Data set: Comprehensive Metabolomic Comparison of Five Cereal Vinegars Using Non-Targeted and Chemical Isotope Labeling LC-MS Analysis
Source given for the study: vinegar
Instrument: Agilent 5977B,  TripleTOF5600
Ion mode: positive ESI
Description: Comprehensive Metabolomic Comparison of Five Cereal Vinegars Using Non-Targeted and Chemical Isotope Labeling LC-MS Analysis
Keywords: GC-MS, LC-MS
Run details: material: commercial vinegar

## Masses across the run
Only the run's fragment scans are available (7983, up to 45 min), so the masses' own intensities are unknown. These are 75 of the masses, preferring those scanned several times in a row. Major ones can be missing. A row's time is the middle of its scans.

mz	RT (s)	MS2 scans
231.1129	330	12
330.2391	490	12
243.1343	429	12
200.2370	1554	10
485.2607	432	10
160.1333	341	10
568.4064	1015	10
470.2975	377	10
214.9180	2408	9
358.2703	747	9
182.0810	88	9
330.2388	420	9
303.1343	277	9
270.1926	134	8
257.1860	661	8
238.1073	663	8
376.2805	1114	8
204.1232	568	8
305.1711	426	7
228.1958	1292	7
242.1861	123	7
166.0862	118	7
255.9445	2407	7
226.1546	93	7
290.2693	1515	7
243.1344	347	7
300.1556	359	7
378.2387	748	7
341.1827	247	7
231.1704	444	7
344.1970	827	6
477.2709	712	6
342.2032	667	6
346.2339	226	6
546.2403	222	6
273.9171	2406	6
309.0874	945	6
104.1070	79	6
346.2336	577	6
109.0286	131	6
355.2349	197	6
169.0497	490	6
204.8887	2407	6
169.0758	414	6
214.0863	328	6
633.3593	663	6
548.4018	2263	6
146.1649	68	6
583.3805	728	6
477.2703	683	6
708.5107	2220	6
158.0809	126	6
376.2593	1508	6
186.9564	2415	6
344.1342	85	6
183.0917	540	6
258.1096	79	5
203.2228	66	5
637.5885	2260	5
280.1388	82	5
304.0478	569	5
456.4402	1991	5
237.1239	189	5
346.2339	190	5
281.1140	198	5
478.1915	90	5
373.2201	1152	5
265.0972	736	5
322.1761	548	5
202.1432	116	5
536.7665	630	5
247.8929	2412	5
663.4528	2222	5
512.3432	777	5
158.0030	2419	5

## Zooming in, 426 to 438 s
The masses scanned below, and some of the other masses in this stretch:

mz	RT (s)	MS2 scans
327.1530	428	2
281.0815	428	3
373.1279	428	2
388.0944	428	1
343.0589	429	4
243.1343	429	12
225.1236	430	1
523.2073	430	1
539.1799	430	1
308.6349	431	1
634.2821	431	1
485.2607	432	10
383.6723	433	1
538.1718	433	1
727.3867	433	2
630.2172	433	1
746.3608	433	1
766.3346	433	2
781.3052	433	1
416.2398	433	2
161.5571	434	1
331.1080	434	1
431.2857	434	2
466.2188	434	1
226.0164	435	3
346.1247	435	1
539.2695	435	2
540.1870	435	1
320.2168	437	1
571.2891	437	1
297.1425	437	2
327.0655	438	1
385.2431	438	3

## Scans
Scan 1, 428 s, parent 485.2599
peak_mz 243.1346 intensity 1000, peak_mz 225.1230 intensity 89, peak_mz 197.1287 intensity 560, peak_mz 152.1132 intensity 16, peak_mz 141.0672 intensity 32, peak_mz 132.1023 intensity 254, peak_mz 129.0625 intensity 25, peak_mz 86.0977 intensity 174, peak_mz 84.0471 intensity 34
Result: Best ion formula, uncertain: C22H37N4O8+. Class: Carboxylic acids and derivatives.
Annotated peaks:
243.1346 C11H19N2O4+
225.1230 C11H17N2O3+
197.1287 C10H17N2O2+
132.1023 C6H14NO2+
86.0977 C5H12N+

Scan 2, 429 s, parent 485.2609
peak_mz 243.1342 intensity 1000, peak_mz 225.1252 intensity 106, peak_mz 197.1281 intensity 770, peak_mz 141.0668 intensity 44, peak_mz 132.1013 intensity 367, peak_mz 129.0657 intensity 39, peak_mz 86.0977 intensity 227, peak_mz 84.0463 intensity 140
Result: Best ion formula, uncertain: C22H37N4O8+. Class: Carboxylic acids and derivatives.
Annotated peaks:
243.1342 C11H19N2O4+
225.1252 C11H17N2O3+
197.1281 C10H17N2O2+
141.0668 C6H9N2O2+
132.1013 C6H14NO2+
86.0977 C5H12N+

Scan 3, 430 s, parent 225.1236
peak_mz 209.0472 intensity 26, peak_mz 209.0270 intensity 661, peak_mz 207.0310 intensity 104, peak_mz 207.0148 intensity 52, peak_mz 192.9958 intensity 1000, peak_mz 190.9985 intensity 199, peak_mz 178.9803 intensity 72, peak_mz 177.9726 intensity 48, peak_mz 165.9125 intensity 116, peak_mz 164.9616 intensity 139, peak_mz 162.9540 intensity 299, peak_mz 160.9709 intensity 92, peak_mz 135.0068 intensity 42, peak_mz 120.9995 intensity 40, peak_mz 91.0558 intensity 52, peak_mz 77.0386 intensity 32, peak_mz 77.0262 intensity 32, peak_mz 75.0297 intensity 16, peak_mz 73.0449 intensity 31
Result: Composition C11H17N2O3+; not identified further. This ion alone may not settle the call. Some main peaks are unassigned, so the spectrum may be mixed.

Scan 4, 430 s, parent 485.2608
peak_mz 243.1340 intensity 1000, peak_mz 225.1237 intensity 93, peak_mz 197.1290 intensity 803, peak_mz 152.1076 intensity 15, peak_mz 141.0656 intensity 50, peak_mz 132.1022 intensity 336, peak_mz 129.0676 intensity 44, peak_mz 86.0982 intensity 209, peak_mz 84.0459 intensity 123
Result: Best ion formula, uncertain: C22H37N4O8+. Class: Carboxylic acids and derivatives.
Annotated peaks:
243.1340 C11H19N2O4+
225.1237 C11H17N2O3+
197.1290 C10H17N2O2+
141.0656 C6H9N2O2+
132.1022 C6H14NO2+

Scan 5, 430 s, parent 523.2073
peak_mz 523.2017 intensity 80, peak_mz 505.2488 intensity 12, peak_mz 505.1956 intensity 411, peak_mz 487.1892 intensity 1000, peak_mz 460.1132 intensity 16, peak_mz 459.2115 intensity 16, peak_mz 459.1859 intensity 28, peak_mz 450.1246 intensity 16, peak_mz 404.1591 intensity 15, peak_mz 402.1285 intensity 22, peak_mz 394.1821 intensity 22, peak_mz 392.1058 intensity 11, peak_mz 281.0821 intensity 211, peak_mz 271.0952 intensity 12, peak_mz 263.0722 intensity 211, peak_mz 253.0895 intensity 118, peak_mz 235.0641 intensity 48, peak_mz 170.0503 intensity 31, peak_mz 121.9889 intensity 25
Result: Precursor loses H2O to 505.1956, 2 H2O to 487.1892. Formula candidates: C20H35N4O10S+ 0.15.

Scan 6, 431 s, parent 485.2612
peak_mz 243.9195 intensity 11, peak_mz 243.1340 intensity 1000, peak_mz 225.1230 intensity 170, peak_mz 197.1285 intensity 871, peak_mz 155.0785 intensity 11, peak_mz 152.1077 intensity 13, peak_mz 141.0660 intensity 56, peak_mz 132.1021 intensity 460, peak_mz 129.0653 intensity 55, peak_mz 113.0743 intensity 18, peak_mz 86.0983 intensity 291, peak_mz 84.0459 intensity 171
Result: Best ion formula, uncertain: C22H37N4O8+. Class: Carboxylic acids and derivatives.
Annotated peaks:
243.1340 C11H19N2O4+
225.1230 C11H17N2O3+
197.1285 C10H17N2O2+
141.0660 C6H9N2O2+
132.1021 C6H14NO2+
129.0653 C5H9N2O2+

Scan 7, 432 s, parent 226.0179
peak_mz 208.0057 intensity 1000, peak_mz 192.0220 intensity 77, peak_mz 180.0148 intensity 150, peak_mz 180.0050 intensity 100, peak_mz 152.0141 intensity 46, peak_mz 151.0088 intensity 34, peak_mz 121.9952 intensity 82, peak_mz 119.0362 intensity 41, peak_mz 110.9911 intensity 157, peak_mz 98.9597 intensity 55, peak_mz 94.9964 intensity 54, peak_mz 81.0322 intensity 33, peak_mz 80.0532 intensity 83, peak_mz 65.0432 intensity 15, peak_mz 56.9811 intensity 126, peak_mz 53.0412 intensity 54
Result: Likely formula C9H7NO4S ([M+H]+, ion C9H8NO4S+). A better scan would help confirm this.
Annotated peaks:
208.0057 C9H6NO3S+ (loss of H2O)
110.9911 C5H3OS+ (loss of C4H5NO3)
94.9964 C5H3S+ (loss of C4H5NO4)

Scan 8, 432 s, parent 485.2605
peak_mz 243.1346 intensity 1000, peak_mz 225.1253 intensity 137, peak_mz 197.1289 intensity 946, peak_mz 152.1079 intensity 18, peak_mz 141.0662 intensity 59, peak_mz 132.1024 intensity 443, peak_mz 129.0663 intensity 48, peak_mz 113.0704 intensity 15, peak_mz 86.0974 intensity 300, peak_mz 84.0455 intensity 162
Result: Best ion formula, uncertain: C22H37N4O8+. Class: Carboxylic acids and derivatives.
Annotated peaks:
243.1346 C11H19N2O4+
225.1253 C11H17N2O3+
197.1289 C10H17N2O2+
141.0662 C6H9N2O2+
132.1024 C6H14NO2+
129.0663 C5H9N2O2+
86.0974 C5H12N+
84.0455 C4H6NO+

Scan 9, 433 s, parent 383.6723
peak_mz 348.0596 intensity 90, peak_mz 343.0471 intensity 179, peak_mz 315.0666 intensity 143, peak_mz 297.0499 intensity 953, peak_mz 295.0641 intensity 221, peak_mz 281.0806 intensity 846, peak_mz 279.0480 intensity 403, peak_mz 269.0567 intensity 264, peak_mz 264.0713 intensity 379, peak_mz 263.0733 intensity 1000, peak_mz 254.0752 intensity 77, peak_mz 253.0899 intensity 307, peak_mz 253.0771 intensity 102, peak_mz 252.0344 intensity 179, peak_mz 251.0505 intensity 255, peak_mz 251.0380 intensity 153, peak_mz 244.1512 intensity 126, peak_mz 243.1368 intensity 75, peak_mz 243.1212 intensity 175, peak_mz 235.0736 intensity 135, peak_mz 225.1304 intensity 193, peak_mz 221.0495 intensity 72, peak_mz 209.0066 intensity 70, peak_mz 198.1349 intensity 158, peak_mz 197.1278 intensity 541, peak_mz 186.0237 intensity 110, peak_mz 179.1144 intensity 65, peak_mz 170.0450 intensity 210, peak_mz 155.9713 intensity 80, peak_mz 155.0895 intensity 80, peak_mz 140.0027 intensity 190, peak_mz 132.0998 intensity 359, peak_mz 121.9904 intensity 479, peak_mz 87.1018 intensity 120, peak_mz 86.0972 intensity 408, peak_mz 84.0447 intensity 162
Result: Low-mass fragments fit 86.0972 C5H12N+, 84.0447 C4H6NO+. Often a marker: 86.0972 (leucine or isoleucine immonium), 84.0447 (glutamate or glutamine fragment); isomers are possible.

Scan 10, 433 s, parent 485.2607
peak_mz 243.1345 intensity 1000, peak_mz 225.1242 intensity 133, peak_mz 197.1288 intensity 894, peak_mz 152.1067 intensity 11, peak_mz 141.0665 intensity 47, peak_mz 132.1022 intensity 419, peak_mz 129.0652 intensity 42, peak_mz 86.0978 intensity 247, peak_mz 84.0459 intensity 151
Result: Best ion formula, uncertain: C22H37N4O8+. Class: Carboxylic acids and derivatives.
Annotated peaks:
243.1345 C11H19N2O4+
225.1242 C11H17N2O3+
197.1288 C10H17N2O2+
141.0665 C6H9N2O2+
132.1022 C6H14NO2+
129.0652 C5H9N2O2+
86.0978 C5H12N+

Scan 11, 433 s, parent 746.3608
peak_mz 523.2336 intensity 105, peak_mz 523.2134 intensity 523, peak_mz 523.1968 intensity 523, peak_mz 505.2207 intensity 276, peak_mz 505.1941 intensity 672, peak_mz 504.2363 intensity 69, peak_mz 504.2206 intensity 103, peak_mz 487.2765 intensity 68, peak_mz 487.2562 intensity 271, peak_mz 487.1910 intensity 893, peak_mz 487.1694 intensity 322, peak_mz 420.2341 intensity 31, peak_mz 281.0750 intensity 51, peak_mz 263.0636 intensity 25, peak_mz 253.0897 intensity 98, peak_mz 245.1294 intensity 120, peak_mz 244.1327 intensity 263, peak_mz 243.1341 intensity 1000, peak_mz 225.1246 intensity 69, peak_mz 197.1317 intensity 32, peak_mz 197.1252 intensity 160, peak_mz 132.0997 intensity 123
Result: No confident match or formula.

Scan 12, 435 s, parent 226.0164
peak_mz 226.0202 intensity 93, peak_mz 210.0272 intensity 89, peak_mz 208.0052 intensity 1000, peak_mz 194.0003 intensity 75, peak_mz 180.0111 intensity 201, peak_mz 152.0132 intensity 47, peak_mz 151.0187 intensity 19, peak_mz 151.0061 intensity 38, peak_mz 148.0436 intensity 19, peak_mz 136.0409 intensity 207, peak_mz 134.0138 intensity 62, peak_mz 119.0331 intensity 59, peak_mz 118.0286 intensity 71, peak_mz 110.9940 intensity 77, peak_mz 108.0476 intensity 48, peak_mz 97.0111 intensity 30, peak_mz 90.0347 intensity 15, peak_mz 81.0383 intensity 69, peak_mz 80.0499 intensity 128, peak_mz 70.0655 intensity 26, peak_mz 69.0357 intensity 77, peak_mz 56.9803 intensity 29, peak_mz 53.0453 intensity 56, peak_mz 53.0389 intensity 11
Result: Likely formula C9H7NO4S ([M+H]+, ion C9H8NO4S+).
Annotated peaks:
208.0052 C9H6NO3S+ (loss of H2O)
180.0111 C8H6NO2S+ (loss of CH2O2)
118.0286 C7H4NO+ (loss of C2H4O3S)
80.0499 C5H6N+ (loss of C4H2O4S)
Ranked candidates for C9H7NO4S [M+H]+:
0.10 O=C(O)c1csc(-c2ccc(CO)o2)n1 (in silico)
0.90 other

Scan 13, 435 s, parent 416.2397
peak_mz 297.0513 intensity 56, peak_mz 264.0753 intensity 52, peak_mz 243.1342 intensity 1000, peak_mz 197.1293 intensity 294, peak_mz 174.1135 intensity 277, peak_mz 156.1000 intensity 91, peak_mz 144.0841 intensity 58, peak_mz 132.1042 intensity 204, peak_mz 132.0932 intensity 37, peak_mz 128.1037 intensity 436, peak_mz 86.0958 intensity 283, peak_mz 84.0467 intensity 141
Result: Likely formula C19H33N3O7 ([M+H]+, ion C19H34N3O7+).
Annotated peaks:
243.1342 C11H19N2O4+ (loss of C8H15NO3)
197.1293 C10H17N2O2+
174.1135 C8H16NO3+
86.0958 C5H12N+

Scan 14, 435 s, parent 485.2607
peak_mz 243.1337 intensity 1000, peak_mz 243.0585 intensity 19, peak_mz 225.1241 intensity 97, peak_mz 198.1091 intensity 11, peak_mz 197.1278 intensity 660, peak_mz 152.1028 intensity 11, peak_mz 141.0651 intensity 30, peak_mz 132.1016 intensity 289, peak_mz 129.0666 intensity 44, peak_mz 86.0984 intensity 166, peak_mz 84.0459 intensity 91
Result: Best ion formula, uncertain: C22H37N4O8+. Class: Carboxylic acids and derivatives.
Annotated peaks:
243.1337 C11H19N2O4+
225.1241 C11H17N2O3+
197.1278 C10H17N2O2+
132.1016 C6H14NO2+
129.0666 C5H9N2O2+

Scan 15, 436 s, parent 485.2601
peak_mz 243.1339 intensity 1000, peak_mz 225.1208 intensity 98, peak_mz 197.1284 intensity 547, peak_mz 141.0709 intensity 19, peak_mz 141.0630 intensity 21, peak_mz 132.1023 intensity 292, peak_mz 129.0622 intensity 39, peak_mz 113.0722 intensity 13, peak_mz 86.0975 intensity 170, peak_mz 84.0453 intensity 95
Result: Best ion formula, uncertain: C22H37N4O8+. Class: Carboxylic acids and derivatives.
Annotated peaks:
243.1339 C11H19N2O4+
225.1208 C6H17N4O5+
197.1284 C10H17N2O2+
132.1023 C6H14NO2+
86.0975 C5H12N+
84.0453 C4H6NO+

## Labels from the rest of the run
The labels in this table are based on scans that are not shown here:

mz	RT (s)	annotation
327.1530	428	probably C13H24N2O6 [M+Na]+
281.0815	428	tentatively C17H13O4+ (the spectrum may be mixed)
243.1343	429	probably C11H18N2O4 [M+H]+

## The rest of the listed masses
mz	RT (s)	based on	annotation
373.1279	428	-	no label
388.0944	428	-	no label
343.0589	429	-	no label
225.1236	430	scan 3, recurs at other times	probably C11H17N2O3+ (the spectrum may be mixed) (perhaps background, or a peak's tail)
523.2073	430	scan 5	no label
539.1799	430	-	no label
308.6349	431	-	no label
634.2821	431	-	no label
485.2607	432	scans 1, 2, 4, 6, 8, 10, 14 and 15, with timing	probably [2M+H]+ of the molecule that gives 243.1343 (C11H18N2O4)
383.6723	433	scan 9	no label
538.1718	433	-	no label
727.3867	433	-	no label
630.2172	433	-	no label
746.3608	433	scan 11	no label
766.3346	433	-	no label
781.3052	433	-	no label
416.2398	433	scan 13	probably C19H33N3O7 [M+H]+
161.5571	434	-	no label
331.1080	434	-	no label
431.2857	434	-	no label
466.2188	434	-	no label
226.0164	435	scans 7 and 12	probably C9H7NO4S [M+H]+
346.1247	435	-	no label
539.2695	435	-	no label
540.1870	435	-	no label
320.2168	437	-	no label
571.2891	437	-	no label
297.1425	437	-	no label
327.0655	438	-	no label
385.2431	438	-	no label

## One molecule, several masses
- At 429 s, 2 masses probably come from one molecule, C11H18N2O4: 243.1343 [M+H]+ and 485.2607 [2M+H]+.